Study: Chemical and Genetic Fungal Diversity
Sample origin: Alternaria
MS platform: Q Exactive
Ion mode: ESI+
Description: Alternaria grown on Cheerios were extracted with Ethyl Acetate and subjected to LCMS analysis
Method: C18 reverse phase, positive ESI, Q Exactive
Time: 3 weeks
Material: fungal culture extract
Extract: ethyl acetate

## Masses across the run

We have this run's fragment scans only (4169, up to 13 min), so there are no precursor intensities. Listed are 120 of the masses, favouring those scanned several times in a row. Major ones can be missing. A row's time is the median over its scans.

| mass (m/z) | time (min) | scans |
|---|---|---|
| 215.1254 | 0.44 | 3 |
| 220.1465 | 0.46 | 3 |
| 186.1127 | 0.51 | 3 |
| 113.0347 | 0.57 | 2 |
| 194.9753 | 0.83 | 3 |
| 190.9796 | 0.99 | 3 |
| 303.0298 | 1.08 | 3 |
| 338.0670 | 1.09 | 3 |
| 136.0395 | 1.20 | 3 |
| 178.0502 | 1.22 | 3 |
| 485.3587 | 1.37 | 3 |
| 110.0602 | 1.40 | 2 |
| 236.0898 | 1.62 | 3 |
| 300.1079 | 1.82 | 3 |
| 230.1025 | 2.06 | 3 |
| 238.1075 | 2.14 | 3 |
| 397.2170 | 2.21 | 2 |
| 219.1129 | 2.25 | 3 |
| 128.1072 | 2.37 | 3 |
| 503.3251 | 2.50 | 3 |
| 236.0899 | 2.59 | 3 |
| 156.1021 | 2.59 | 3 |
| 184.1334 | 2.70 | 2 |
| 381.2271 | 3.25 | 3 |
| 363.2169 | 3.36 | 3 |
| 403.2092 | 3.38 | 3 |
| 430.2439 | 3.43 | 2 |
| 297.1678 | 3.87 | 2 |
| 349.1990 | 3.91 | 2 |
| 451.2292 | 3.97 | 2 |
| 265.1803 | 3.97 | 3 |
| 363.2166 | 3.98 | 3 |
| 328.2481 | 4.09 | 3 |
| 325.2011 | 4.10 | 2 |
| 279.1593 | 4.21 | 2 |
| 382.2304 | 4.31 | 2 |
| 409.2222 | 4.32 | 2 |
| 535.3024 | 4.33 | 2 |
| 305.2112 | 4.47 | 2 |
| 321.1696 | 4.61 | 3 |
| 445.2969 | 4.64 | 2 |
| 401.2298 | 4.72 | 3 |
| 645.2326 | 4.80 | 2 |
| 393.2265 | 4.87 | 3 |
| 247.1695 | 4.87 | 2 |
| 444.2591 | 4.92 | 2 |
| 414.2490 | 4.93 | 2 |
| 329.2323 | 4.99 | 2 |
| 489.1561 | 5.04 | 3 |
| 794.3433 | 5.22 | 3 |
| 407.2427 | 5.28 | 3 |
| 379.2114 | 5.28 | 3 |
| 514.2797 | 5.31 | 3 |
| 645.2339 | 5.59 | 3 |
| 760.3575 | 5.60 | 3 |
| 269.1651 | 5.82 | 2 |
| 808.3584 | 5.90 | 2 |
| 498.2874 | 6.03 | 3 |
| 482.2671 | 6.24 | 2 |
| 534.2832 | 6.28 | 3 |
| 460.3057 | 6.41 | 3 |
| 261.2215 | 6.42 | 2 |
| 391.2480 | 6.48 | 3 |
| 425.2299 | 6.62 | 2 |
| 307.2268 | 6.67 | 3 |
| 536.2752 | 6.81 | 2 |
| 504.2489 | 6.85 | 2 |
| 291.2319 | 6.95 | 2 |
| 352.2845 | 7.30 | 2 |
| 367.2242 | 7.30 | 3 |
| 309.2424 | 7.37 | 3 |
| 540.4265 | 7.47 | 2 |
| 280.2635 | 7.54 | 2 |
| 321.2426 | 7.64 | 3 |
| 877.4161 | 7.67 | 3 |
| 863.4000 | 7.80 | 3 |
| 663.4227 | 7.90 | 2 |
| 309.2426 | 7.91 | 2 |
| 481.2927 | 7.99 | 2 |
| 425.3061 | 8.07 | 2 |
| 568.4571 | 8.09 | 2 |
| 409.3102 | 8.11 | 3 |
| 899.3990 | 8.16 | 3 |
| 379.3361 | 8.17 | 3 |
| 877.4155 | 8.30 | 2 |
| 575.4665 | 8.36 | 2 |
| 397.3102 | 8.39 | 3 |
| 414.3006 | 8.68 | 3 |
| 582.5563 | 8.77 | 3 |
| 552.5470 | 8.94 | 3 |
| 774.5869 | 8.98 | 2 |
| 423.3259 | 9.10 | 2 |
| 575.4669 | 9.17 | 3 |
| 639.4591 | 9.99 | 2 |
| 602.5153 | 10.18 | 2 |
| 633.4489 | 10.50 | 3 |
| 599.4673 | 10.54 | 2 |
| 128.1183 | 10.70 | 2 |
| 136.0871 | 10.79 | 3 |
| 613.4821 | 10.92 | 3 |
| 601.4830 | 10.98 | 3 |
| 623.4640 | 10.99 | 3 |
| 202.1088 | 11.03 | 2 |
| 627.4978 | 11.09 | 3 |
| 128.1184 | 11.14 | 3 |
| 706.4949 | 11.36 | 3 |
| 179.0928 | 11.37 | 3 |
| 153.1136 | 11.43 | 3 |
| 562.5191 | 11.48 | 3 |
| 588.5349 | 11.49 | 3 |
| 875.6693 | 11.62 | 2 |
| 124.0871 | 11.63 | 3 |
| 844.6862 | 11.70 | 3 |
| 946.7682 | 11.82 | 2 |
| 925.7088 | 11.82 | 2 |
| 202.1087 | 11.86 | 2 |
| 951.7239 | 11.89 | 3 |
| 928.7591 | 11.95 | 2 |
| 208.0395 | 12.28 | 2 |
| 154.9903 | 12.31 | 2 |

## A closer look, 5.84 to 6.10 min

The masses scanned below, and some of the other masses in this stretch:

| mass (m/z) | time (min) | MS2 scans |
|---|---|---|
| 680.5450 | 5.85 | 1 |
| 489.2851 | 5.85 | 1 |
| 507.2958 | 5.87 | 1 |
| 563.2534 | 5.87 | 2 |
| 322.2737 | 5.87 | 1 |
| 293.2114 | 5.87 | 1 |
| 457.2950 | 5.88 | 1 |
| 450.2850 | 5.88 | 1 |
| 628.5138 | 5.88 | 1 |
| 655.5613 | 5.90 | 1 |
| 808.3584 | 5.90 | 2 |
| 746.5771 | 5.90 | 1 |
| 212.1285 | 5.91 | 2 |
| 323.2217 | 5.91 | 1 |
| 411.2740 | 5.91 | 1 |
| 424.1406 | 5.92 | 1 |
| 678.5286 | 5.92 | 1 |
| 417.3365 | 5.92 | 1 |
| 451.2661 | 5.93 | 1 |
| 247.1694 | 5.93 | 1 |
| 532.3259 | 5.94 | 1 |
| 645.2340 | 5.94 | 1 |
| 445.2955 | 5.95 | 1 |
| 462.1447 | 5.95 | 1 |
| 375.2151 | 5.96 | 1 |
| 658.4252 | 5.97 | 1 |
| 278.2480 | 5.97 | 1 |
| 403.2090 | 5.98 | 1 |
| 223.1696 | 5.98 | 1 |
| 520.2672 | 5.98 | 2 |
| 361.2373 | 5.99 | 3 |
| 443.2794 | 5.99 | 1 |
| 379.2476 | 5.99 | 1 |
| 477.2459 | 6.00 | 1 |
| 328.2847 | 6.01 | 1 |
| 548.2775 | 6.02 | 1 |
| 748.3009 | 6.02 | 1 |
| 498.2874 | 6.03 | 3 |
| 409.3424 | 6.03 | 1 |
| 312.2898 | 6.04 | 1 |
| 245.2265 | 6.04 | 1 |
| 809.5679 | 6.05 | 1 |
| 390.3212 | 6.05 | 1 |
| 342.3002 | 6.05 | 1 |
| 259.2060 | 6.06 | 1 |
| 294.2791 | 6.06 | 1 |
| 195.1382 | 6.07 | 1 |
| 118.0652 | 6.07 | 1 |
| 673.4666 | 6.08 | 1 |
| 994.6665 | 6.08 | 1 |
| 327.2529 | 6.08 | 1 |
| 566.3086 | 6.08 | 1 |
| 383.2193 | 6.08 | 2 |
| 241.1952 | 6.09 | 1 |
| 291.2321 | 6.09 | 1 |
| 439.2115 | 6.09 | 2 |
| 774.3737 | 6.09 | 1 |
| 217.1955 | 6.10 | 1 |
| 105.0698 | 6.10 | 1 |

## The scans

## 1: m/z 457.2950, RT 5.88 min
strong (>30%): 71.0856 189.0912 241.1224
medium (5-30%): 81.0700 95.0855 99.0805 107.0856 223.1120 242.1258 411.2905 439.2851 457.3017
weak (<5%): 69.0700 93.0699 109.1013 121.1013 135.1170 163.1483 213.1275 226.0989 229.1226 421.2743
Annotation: The ion is C28H41O5+. (p = 0.99).
Annotated peaks:
69.0700: C5H9+
71.0856: C5H11+
81.0700: C6H9+
93.0699: C7H9+
95.0855: C7H11+
99.0805: C6H11O+
107.0856: C8H11+
109.1013: C8H13+
135.1170: C10H15+
163.1483: C12H19+
189.0912: C12H13O2+
213.1275: C15H17O+
223.1120: C16H15O+
241.1224: C16H17O2+
411.2905: C27H39O3+ (loss of CH2O2)
421.2743: C28H37O3+ (loss of 2 H2O)
439.2851: C28H39O4+ (loss of H2O)

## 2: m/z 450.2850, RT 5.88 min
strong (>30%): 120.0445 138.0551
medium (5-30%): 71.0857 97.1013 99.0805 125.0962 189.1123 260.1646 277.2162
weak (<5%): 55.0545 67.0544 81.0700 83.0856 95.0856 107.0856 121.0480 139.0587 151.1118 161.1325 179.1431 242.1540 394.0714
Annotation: C25H40NO6+; most likely C25H39NO6 as [M+H]+. No structure assigned. (p = 0.95).
Annotated peaks:
71.0857: C5H11+
97.1013: C7H13+
99.0805: C6H11O+
120.0445: C7H6NO+
125.0962: C8H13O+
138.0551: C7H8NO2+
161.1325: C12H17+
189.1123: C9H17O4+
242.1540: C16H20NO+
260.1646: C16H22NO2+
277.2162: C18H29O2+

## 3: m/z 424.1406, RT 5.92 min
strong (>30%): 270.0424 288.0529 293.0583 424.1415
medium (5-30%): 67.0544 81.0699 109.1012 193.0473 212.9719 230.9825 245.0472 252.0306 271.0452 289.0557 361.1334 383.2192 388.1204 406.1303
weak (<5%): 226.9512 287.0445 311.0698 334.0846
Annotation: Small ions: 109.1012 C8H13+, 81.0699 C6H9+, 67.0544 C5H7+.

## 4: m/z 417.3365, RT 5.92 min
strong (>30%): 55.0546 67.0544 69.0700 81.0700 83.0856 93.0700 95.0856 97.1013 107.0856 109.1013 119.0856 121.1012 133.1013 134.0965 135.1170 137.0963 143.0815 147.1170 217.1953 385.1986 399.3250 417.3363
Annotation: The ion is C27H45O3+. (p = 1.00).
Annotated peaks:
55.0546: C4H7+
67.0544: C5H7+
69.0700: C5H9+
81.0700: C6H9+
83.0856: C6H11+
93.0700: C7H9+
95.0856: C7H11+
97.1013: C7H13+
107.0856: C8H11+
109.1013: C8H13+
119.0856: C9H11+
133.1013: C10H13+
135.1170: C10H15+
137.0963: C9H13O+
147.1170: C11H15+
217.1953: C16H25+
399.3250: C27H43O2+ (loss of H2O)
417.3363: C27H45O3+ precursor

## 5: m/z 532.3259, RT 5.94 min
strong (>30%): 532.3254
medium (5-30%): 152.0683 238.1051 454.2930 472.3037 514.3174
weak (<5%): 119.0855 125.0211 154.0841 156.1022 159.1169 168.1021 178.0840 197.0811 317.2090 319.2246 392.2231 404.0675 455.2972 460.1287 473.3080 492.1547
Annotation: C28H47NNaO7+; most likely C28H47NO7 as [M+Na]+. No structure assigned. (p = 0.94).
Annotated peaks:
119.0855: C9H11+
125.0211: C4H6NaO3+
152.0683: C6H11NNaO2+
154.0841: C6H13NNaO2+
156.1022: C8H14NO2+
159.1169: C12H15+
168.1021: C9H14NO2+
178.0840: C8H13NNaO2+
197.0811: C10H13O4+
238.1051: C10H17NNaO4+
317.2090: C18H30NaO3+
319.2246: C18H32NaO3+
454.2930: C26H41NNaO4+ (loss of C2H6O3)
472.3037: C26H43NNaO5+ (loss of C2H4O2)
532.3254: C28H47NNaO7+ precursor

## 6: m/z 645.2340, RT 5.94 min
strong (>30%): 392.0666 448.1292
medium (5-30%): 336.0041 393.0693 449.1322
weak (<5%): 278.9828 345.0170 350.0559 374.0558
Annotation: Ion formula probably C33H39O13+. What was isolated is the M+2 isotope of that ion.

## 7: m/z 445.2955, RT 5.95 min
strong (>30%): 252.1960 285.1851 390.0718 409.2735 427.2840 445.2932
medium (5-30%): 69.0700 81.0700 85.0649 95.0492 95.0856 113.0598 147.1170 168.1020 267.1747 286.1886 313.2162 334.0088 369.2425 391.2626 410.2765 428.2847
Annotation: C27H41O5+; most likely C27H40O5 as [M+H]+. No structure assigned. (p = 0.78). Likely class: Steroids and steroid derivatives.
Annotated peaks:
69.0700: C5H9+
81.0700: C6H9+
85.0649: C5H9O+
95.0492: C6H7O+
95.0856: C7H11+
113.0598: C6H9O2+
147.1170: C11H15+
267.1747: C19H23O+
285.1851: C19H25O2+
313.2162: C21H29O2+
369.2425: C24H33O3+ (loss of C3H8O2)
391.2626: C27H35O2+ (loss of 3 H2O)
409.2735: C27H37O3+ (loss of 2 H2O)
427.2840: C27H39O4+ (loss of H2O)
445.2932: C27H41O5+ precursor

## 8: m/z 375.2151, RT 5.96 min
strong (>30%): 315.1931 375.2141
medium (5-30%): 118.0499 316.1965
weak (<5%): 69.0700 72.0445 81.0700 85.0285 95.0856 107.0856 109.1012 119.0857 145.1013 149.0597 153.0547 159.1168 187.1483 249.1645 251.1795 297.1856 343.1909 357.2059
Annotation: C20H32NaO5+; most likely C20H32O5 as [M+Na]+. No structure assigned. (p = 0.93).
Annotated peaks:
69.0700: C5H9+
81.0700: C6H9+
85.0285: C4H5O2+
95.0856: C7H11+
109.1012: C8H13+
145.1013: C11H13+
149.0597: C9H9O2+
153.0547: C8H9O3+
187.1483: C14H19+
315.1931: C18H28NaO3+ (loss of C2H4O2)
375.2141: C20H32NaO5+ precursor

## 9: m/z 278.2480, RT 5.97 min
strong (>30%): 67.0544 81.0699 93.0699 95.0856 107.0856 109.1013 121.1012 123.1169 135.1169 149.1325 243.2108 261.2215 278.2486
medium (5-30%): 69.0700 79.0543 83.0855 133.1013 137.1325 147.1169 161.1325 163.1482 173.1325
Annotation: The ion is C18H32NO+. (p = 0.96).
Annotated peaks:
67.0544: C5H7+
69.0700: C5H9+
79.0543: C6H7+
81.0699: C6H9+
83.0855: C6H11+
93.0699: C7H9+
95.0856: C7H11+
107.0856: C8H11+
109.1013: C8H13+
123.1169: C9H15+
133.1013: C10H13+
135.1169: C10H15+
137.1325: C10H17+
147.1169: C11H15+
149.1325: C11H17+
161.1325: C12H17+
163.1482: C12H19+
243.2108: C18H27+ (loss of H2O + NH3)
261.2215: C18H29O+ (loss of NH3)
278.2486: C18H32NO+ precursor

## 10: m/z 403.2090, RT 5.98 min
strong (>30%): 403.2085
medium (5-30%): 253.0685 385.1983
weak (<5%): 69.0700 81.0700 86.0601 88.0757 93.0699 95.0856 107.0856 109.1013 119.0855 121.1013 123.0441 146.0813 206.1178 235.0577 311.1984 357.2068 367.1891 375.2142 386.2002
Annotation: C21H32NaO6+; most likely C21H32O6 as [M+Na]+. No structure assigned. This scan alone may not settle the call. (p = 0.87).
Annotated peaks:
69.0700: C5H9+
81.0700: C6H9+
93.0699: C7H9+
95.0856: C7H11+
107.0856: C8H11+
109.1013: C8H13+
119.0855: C9H11+
123.0441: C7H7O2+
235.0577: C10H12NaO5+
253.0685: C10H14NaO6+
311.1984: C19H28NaO2+ (loss of C2H4O4)
375.2142: C20H32NaO5+ (loss of CO)
385.1983: C21H30NaO5+ (loss of H2O)
403.2085: C21H32NaO6+ precursor

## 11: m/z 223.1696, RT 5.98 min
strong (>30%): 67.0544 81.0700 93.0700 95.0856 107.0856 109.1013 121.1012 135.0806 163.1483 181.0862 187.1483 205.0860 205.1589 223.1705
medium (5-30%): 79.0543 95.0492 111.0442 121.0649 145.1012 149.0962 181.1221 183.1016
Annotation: The ion is C14H23O2+. (p = 1.00).
Annotated peaks:
67.0544: C5H7+
79.0543: C6H7+
81.0700: C6H9+
93.0700: C7H9+
95.0492: C6H7O+
95.0856: C7H11+
107.0856: C8H11+
109.1013: C8H13+
111.0442: C6H7O2+
121.0649: C8H9O+
135.0806: C9H11O+ (loss of C5H12O)
145.1012: C11H13+
149.0962: C10H13O+ (loss of C4H10O)
163.1483: C12H19+ (loss of C2H4O2)
181.1221: C11H17O2+ (loss of C3H6)
187.1483: C14H19+ (loss of 2 H2O)
205.1589: C14H21O+ (loss of H2O)
223.1705: C14H23O2+ precursor

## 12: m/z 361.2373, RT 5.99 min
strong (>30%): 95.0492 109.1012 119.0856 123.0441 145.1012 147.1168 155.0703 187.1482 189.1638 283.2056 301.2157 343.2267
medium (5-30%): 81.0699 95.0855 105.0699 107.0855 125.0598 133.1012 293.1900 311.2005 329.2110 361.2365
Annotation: The ion is C22H33O4+. (p = 1.00). Likely class: Prenol lipids.
Annotated peaks:
81.0699: C6H9+
95.0492: C6H7O+
95.0855: C7H11+
105.0699: C8H9+
107.0855: C8H11+
109.1012: C8H13+
119.0856: C9H11+
123.0441: C7H7O2+
125.0598: C7H9O2+
133.1012: C10H13+
145.1012: C11H13+
147.1168: C11H15+
155.0703: C8H11O3+
187.1482: C14H19+
189.1638: C14H21+
283.2056: C20H27O+ (loss of C2H6O3)
293.1900: C21H25O+
301.2157: C20H29O2+ (loss of C2H4O2)
311.2005: C21H27O2+
329.2110: C21H29O3+ (loss of CH4O)
343.2267: C22H31O3+ (loss of H2O)
361.2365: C22H33O4+ precursor

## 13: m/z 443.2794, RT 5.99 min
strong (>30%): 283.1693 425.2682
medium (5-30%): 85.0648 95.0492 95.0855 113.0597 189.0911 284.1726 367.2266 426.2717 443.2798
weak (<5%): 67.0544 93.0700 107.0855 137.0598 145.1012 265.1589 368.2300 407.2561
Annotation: The ion is C27H39O5+. (p = 1.00).
Annotated peaks:
67.0544: C5H7+
85.0648: C5H9O+
95.0492: C6H7O+
95.0855: C7H11+
113.0597: C6H9O2+
189.0911: C12H13O2+
283.1693: C19H23O2+
367.2266: C24H31O3+ (loss of C3H8O2)
425.2682: C27H37O4+ (loss of H2O)
443.2798: C27H39O5+ precursor

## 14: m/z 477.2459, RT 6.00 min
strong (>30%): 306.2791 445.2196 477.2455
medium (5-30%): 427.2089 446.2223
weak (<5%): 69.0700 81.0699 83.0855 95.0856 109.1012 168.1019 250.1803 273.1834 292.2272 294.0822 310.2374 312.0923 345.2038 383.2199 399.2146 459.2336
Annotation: C24H38NaO8+; most likely C24H38O8 as [M+Na]+. No structure assigned.

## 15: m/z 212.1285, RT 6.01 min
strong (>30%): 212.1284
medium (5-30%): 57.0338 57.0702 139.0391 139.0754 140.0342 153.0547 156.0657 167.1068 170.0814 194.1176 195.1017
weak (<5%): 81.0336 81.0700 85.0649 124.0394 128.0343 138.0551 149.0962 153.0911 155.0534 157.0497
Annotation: The ion is C11H18NO3+. (p = 1.00).
Annotated peaks:
57.0338: C3H5O+
57.0702: C4H9+
81.0336: C5H5O+
81.0700: C6H9+
85.0649: C5H9O+
124.0394: C6H6NO2+ (loss of C5H12O)
128.0343: C5H6NO3+ (loss of C6H12)
138.0551: C7H8NO2+ (loss of C4H10O)
139.0391: C7H7O3+ (loss of C4H11N)
139.0754: C8H11O2+ (loss of C3H7NO)
140.0342: C6H6NO3+ (loss of C5H12)
149.0962: C10H13O+ (loss of CH5NO2)
153.0547: C8H9O3+ (loss of C3H9N)
153.0911: C9H13O2+ (loss of C2H5NO)
156.0657: C7H10NO3+ (loss of C4H8)
167.1068: C10H15O2+ (loss of CH3NO)
170.0814: C8H12NO3+ (loss of C3H6)
194.1176: C11H16NO2+ (loss of H2O)
195.1017: C11H15O3+ (loss of NH3)
212.1284: C11H18NO3+ precursor

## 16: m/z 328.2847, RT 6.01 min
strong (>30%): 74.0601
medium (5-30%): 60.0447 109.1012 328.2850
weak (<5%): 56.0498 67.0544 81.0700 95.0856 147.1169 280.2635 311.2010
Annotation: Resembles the [M+H]+ spectrum of 3-hydroxyhexadecanoyl serine (CCCCCCCCCCCCCC(O)CC(=O)NC(CO)C(=O)O, m/z 360.2744); the precursor differs by -O2. Formula C19H37NO3, [M+H]+. Treat the relationship as a lead only.
Annotated peaks:
56.0498: C3H6N+
60.0447: C2H6NO+
67.0544: C5H7+
74.0601: C3H8NO+
81.0700: C6H9+
95.0856: C7H11+
109.1012: C8H13+
328.2850: C19H38NO3+ precursor

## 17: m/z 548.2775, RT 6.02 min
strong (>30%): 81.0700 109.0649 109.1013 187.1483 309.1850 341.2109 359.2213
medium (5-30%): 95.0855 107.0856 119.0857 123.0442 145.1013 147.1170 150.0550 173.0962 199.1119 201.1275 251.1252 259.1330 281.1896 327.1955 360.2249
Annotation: Ion formula probably C34H39NNaO4+. Another ion of the same compound would help confirm this. (p = 0.76).
Annotated peaks:
81.0700: C6H9+
95.0855: C7H11+
107.0856: C8H11+
109.0649: C7H9O+
109.1013: C8H13+
119.0857: C9H11+
123.0442: C7H7O2+
145.1013: C11H13+
147.1170: C11H15+
150.0550: C8H8NO2+
173.0962: C12H13O+
187.1483: C14H19+
199.1119: C14H15O+
201.1275: C14H17O+
251.1252: C12H20NaO4+
259.1330: C16H19O3+
281.1896: C20H25O+
309.1850: C21H25O2+
327.1955: C21H27O3+
341.2109: C22H29O3+
359.2213: C22H31O4+

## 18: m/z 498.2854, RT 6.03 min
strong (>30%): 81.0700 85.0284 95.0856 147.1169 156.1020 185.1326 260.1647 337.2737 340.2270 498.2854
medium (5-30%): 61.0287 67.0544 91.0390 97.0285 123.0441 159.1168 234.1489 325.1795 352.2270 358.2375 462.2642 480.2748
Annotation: The ion is C29H40NO6+. (p = 0.98).
Annotated peaks:
61.0287: C2H5O2+
67.0544: C5H7+
81.0700: C6H9+
85.0284: C4H5O2+
91.0390: C3H7O3+
95.0856: C7H11+
97.0285: C5H5O2+
123.0441: C7H7O2+
147.1169: C11H15+
156.1020: C8H14NO2+
159.1168: C12H15+
185.1326: C14H17+
234.1489: C14H20NO2+
260.1647: C16H22NO2+
325.1795: C21H25O3+
340.2270: C22H30NO2+
352.2270: C23H30NO2+
358.2375: C22H32NO3+
462.2642: C29H36NO4+ (loss of 2 H2O)
480.2748: C29H38NO5+ (loss of H2O)
498.2854: C29H40NO6+ precursor

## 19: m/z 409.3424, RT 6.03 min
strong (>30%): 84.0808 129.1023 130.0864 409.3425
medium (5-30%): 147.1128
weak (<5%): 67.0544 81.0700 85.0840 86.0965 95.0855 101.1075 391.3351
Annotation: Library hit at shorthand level: FA 18:2 amide of lysine | C24H44N2O3 | [M+H]+. Double-bond position and branching are not determined. Belongs to N-acyl amide.
Annotated peaks:
67.0544: C5H7+
81.0700: C6H9+
84.0808: C5H10N+
95.0855: C7H11+
101.1075: C5H13N2+
129.1023: C6H13N2O+
130.0864: C6H12NO2+
147.1128: C6H15N2O2+
409.3425: C24H45N2O3+ precursor

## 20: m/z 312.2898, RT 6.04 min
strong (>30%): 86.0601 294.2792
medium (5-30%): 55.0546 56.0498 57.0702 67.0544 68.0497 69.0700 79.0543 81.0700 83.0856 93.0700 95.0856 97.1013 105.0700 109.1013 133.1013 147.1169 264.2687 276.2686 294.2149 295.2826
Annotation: The ion is C19H38NO2+. (p = 1.00).
Annotated peaks:
55.0546: C4H7+
56.0498: C3H6N+
57.0702: C4H9+
67.0544: C5H7+
68.0497: C4H6N+
69.0700: C5H9+
79.0543: C6H7+
81.0700: C6H9+
83.0856: C6H11+
86.0601: C4H8NO+
93.0700: C7H9+
95.0856: C7H11+
97.1013: C7H13+
105.0700: C8H9+
109.1013: C8H13+
133.1013: C10H13+
147.1169: C11H15+
264.2687: C18H34N+ (loss of CH4O2)
276.2686: C19H34N+ (loss of 2 H2O)
294.2792: C19H36NO+ (loss of H2O)

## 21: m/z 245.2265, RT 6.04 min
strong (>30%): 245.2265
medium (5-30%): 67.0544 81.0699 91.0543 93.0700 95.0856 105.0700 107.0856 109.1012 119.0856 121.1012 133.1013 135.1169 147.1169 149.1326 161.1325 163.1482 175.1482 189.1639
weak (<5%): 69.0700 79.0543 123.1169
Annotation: The ion is C18H29+. (p = 1.00).
Annotated peaks:
67.0544: C5H7+
69.0700: C5H9+
79.0543: C6H7+
81.0699: C6H9+
91.0543: C7H7+
93.0700: C7H9+
95.0856: C7H11+
105.0700: C8H9+
107.0856: C8H11+
109.1012: C8H13+
119.0856: C9H11+
123.1169: C9H15+
133.1013: C10H13+
135.1169: C10H15+
147.1169: C11H15+ (loss of C7H14)
149.1326: C11H17+ (loss of C7H12)
161.1325: C12H17+ (loss of C6H12)
163.1482: C12H19+ (loss of C6H10)
175.1482: C13H19+ (loss of C5H10)
189.1639: C14H21+ (loss of C4H8)
245.2265: C18H29+ precursor

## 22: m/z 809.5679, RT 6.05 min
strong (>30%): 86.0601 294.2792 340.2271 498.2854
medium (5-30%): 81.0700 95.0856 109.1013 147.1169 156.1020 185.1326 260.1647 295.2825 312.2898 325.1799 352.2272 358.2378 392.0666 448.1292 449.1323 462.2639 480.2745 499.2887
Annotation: Small ions: 156.1020 C8H14NO2+, 147.1169 C11H15+, 109.1013 C8H13+, 95.0856 C7H11+, 86.0601 C4H8NO+, 81.0700 C6H9+.

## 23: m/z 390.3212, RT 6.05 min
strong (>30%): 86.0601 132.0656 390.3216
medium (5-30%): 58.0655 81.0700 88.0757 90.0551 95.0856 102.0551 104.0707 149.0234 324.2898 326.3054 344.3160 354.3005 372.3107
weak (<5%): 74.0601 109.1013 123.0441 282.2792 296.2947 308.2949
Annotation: C21H44NO5+; most likely C21H43NO5 as [M+H]+. No structure assigned. (p = 0.99).
Annotated peaks:
58.0655: C3H8N+
74.0601: C3H8NO+
81.0700: C6H9+
86.0601: C4H8NO+
88.0757: C4H10NO+
90.0551: C3H8NO2+
95.0856: C7H11+
102.0551: C4H8NO2+
104.0707: C4H10NO2+
123.0441: C7H7O2+
132.0656: C5H10NO3+
282.2792: C18H36NO+
296.2947: C19H38NO+ (loss of C2H6O4)
308.2949: C20H38NO+
324.2898: C20H38NO2+
326.3054: C20H40NO2+ (loss of CH2O2 + H2O)
344.3160: C20H42NO3+ (loss of CH2O2)
354.3005: C21H40NO3+ (loss of 2 H2O)
372.3107: C21H42NO4+ (loss of H2O)
390.3216: C21H44NO5+ precursor

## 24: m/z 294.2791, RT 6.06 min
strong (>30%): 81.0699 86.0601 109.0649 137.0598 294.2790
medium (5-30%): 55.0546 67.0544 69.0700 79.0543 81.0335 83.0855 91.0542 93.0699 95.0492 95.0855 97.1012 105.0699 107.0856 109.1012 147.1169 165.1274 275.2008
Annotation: The ion is C19H36NO+. (p = 0.99).
Annotated peaks:
55.0546: C4H7+
67.0544: C5H7+
69.0700: C5H9+
79.0543: C6H7+
81.0335: C5H5O+
81.0699: C6H9+
83.0855: C6H11+
86.0601: C4H8NO+
91.0542: C7H7+
93.0699: C7H9+
95.0492: C6H7O+
95.0855: C7H11+
97.1012: C7H13+
105.0699: C8H9+
107.0856: C8H11+
109.0649: C7H9O+
109.1012: C8H13+
147.1169: C11H15+
165.1274: C11H17O+
294.2790: C19H36NO+ precursor

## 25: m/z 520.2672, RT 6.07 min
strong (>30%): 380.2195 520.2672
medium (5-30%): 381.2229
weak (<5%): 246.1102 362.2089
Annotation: C29H39NNaO6+; most likely C29H39NO6 as [M+Na]+. No structure assigned. (p = 0.83).
Annotated peaks:
380.2195: C22H31NNaO3+
520.2672: C29H39NNaO6+ precursor

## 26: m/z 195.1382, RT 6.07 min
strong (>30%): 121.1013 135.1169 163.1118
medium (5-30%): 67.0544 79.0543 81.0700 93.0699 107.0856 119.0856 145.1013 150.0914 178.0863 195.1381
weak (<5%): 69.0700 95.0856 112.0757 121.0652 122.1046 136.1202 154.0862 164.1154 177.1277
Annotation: The ion is C12H19O2+. (p = 1.00).
Annotated peaks:
67.0544: C5H7+
79.0543: C6H7+
81.0700: C6H9+
93.0699: C7H9+
95.0856: C7H11+
107.0856: C8H11+ (loss of C4H8O2)
119.0856: C9H11+ (loss of C3H8O2)
121.0652: C8H9O+ (loss of C4H10O)
135.1169: C10H15+ (loss of C2H4O2)
145.1013: C11H13+
163.1118: C11H15O+ (loss of CH4O)
195.1381: C12H19O2+ precursor

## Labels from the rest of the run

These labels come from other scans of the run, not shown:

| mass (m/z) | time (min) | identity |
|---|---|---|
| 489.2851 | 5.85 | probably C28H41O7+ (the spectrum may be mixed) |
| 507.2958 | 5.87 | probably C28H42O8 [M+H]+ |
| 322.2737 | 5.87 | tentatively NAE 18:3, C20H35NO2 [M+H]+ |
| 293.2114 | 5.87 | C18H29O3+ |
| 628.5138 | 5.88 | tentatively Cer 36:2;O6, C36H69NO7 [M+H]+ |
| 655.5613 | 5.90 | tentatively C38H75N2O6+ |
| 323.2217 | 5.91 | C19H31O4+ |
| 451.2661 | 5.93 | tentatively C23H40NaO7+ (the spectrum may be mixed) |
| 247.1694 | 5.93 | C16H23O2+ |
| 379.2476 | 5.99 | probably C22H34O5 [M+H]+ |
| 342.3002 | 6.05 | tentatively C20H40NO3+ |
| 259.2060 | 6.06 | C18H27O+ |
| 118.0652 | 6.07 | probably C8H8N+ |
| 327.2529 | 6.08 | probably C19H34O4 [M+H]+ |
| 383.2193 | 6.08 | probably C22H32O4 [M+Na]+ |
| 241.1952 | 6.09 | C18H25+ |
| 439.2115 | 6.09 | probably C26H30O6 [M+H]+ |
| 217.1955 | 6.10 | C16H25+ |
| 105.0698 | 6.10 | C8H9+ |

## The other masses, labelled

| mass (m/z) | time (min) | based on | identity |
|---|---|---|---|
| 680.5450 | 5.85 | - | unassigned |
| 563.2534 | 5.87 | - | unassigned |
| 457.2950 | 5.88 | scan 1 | C28H41O5+ |
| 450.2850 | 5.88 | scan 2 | probably C25H39NO6 [M+H]+ |
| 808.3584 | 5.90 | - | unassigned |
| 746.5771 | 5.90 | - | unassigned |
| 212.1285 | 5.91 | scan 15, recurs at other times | C11H18NO3+ (perhaps background, or a peak's tail) |
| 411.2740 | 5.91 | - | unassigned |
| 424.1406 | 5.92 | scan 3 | unassigned |
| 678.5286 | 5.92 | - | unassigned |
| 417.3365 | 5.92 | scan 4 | C27H45O3+ |
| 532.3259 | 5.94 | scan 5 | probably C28H47NO7 [M+Na]+ |
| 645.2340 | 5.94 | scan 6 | perhaps an isotope peak of C33H39O13+ |
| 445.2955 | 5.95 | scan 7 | probably C27H40O5 [M+H]+ |
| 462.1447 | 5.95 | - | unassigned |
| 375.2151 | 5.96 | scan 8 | probably C20H32O5 [M+Na]+ |
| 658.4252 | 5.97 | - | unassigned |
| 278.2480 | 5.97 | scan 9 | C18H32NO+ |
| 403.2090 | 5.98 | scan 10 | probably C21H32O6 [M+Na]+ |
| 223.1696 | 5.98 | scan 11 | C14H23O2+ |
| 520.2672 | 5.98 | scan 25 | probably C29H39NO6 [M+Na]+ |
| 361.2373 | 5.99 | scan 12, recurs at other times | C22H33O4+ (perhaps background, or a peak's tail) |
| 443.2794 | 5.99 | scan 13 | C27H39O5+ |
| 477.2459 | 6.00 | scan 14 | probably C24H38O8 [M+Na]+ |
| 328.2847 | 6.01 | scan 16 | probably C19H37NO3 [M+H]+ |
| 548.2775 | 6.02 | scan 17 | tentatively C34H39NNaO4+ |
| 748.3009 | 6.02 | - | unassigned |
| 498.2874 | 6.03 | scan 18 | C29H40NO6+ |
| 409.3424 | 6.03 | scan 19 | putatively FA 18:2 amide of lysine, C24H44N2O3 [M+H]+ |
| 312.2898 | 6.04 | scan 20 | C19H38NO2+ |
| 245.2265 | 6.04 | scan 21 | C18H29+ |
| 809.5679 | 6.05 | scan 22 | unassigned |
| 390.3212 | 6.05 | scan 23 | probably C21H43NO5 [M+H]+ |
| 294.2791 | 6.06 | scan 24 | C19H36NO+ |
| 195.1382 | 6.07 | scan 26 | C12H19O2+ |
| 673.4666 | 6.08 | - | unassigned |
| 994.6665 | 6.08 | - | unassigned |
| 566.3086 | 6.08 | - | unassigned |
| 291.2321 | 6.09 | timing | probably [M+H-2H2O]+ of the molecule that gives 327.2529 (C19H34O4) |
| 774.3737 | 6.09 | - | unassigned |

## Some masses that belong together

- At 6.08 min, 2 masses probably come from one molecule, C19H34O4: 327.2529 [M+H]+ and 291.2321 [M+H-2H2O]+.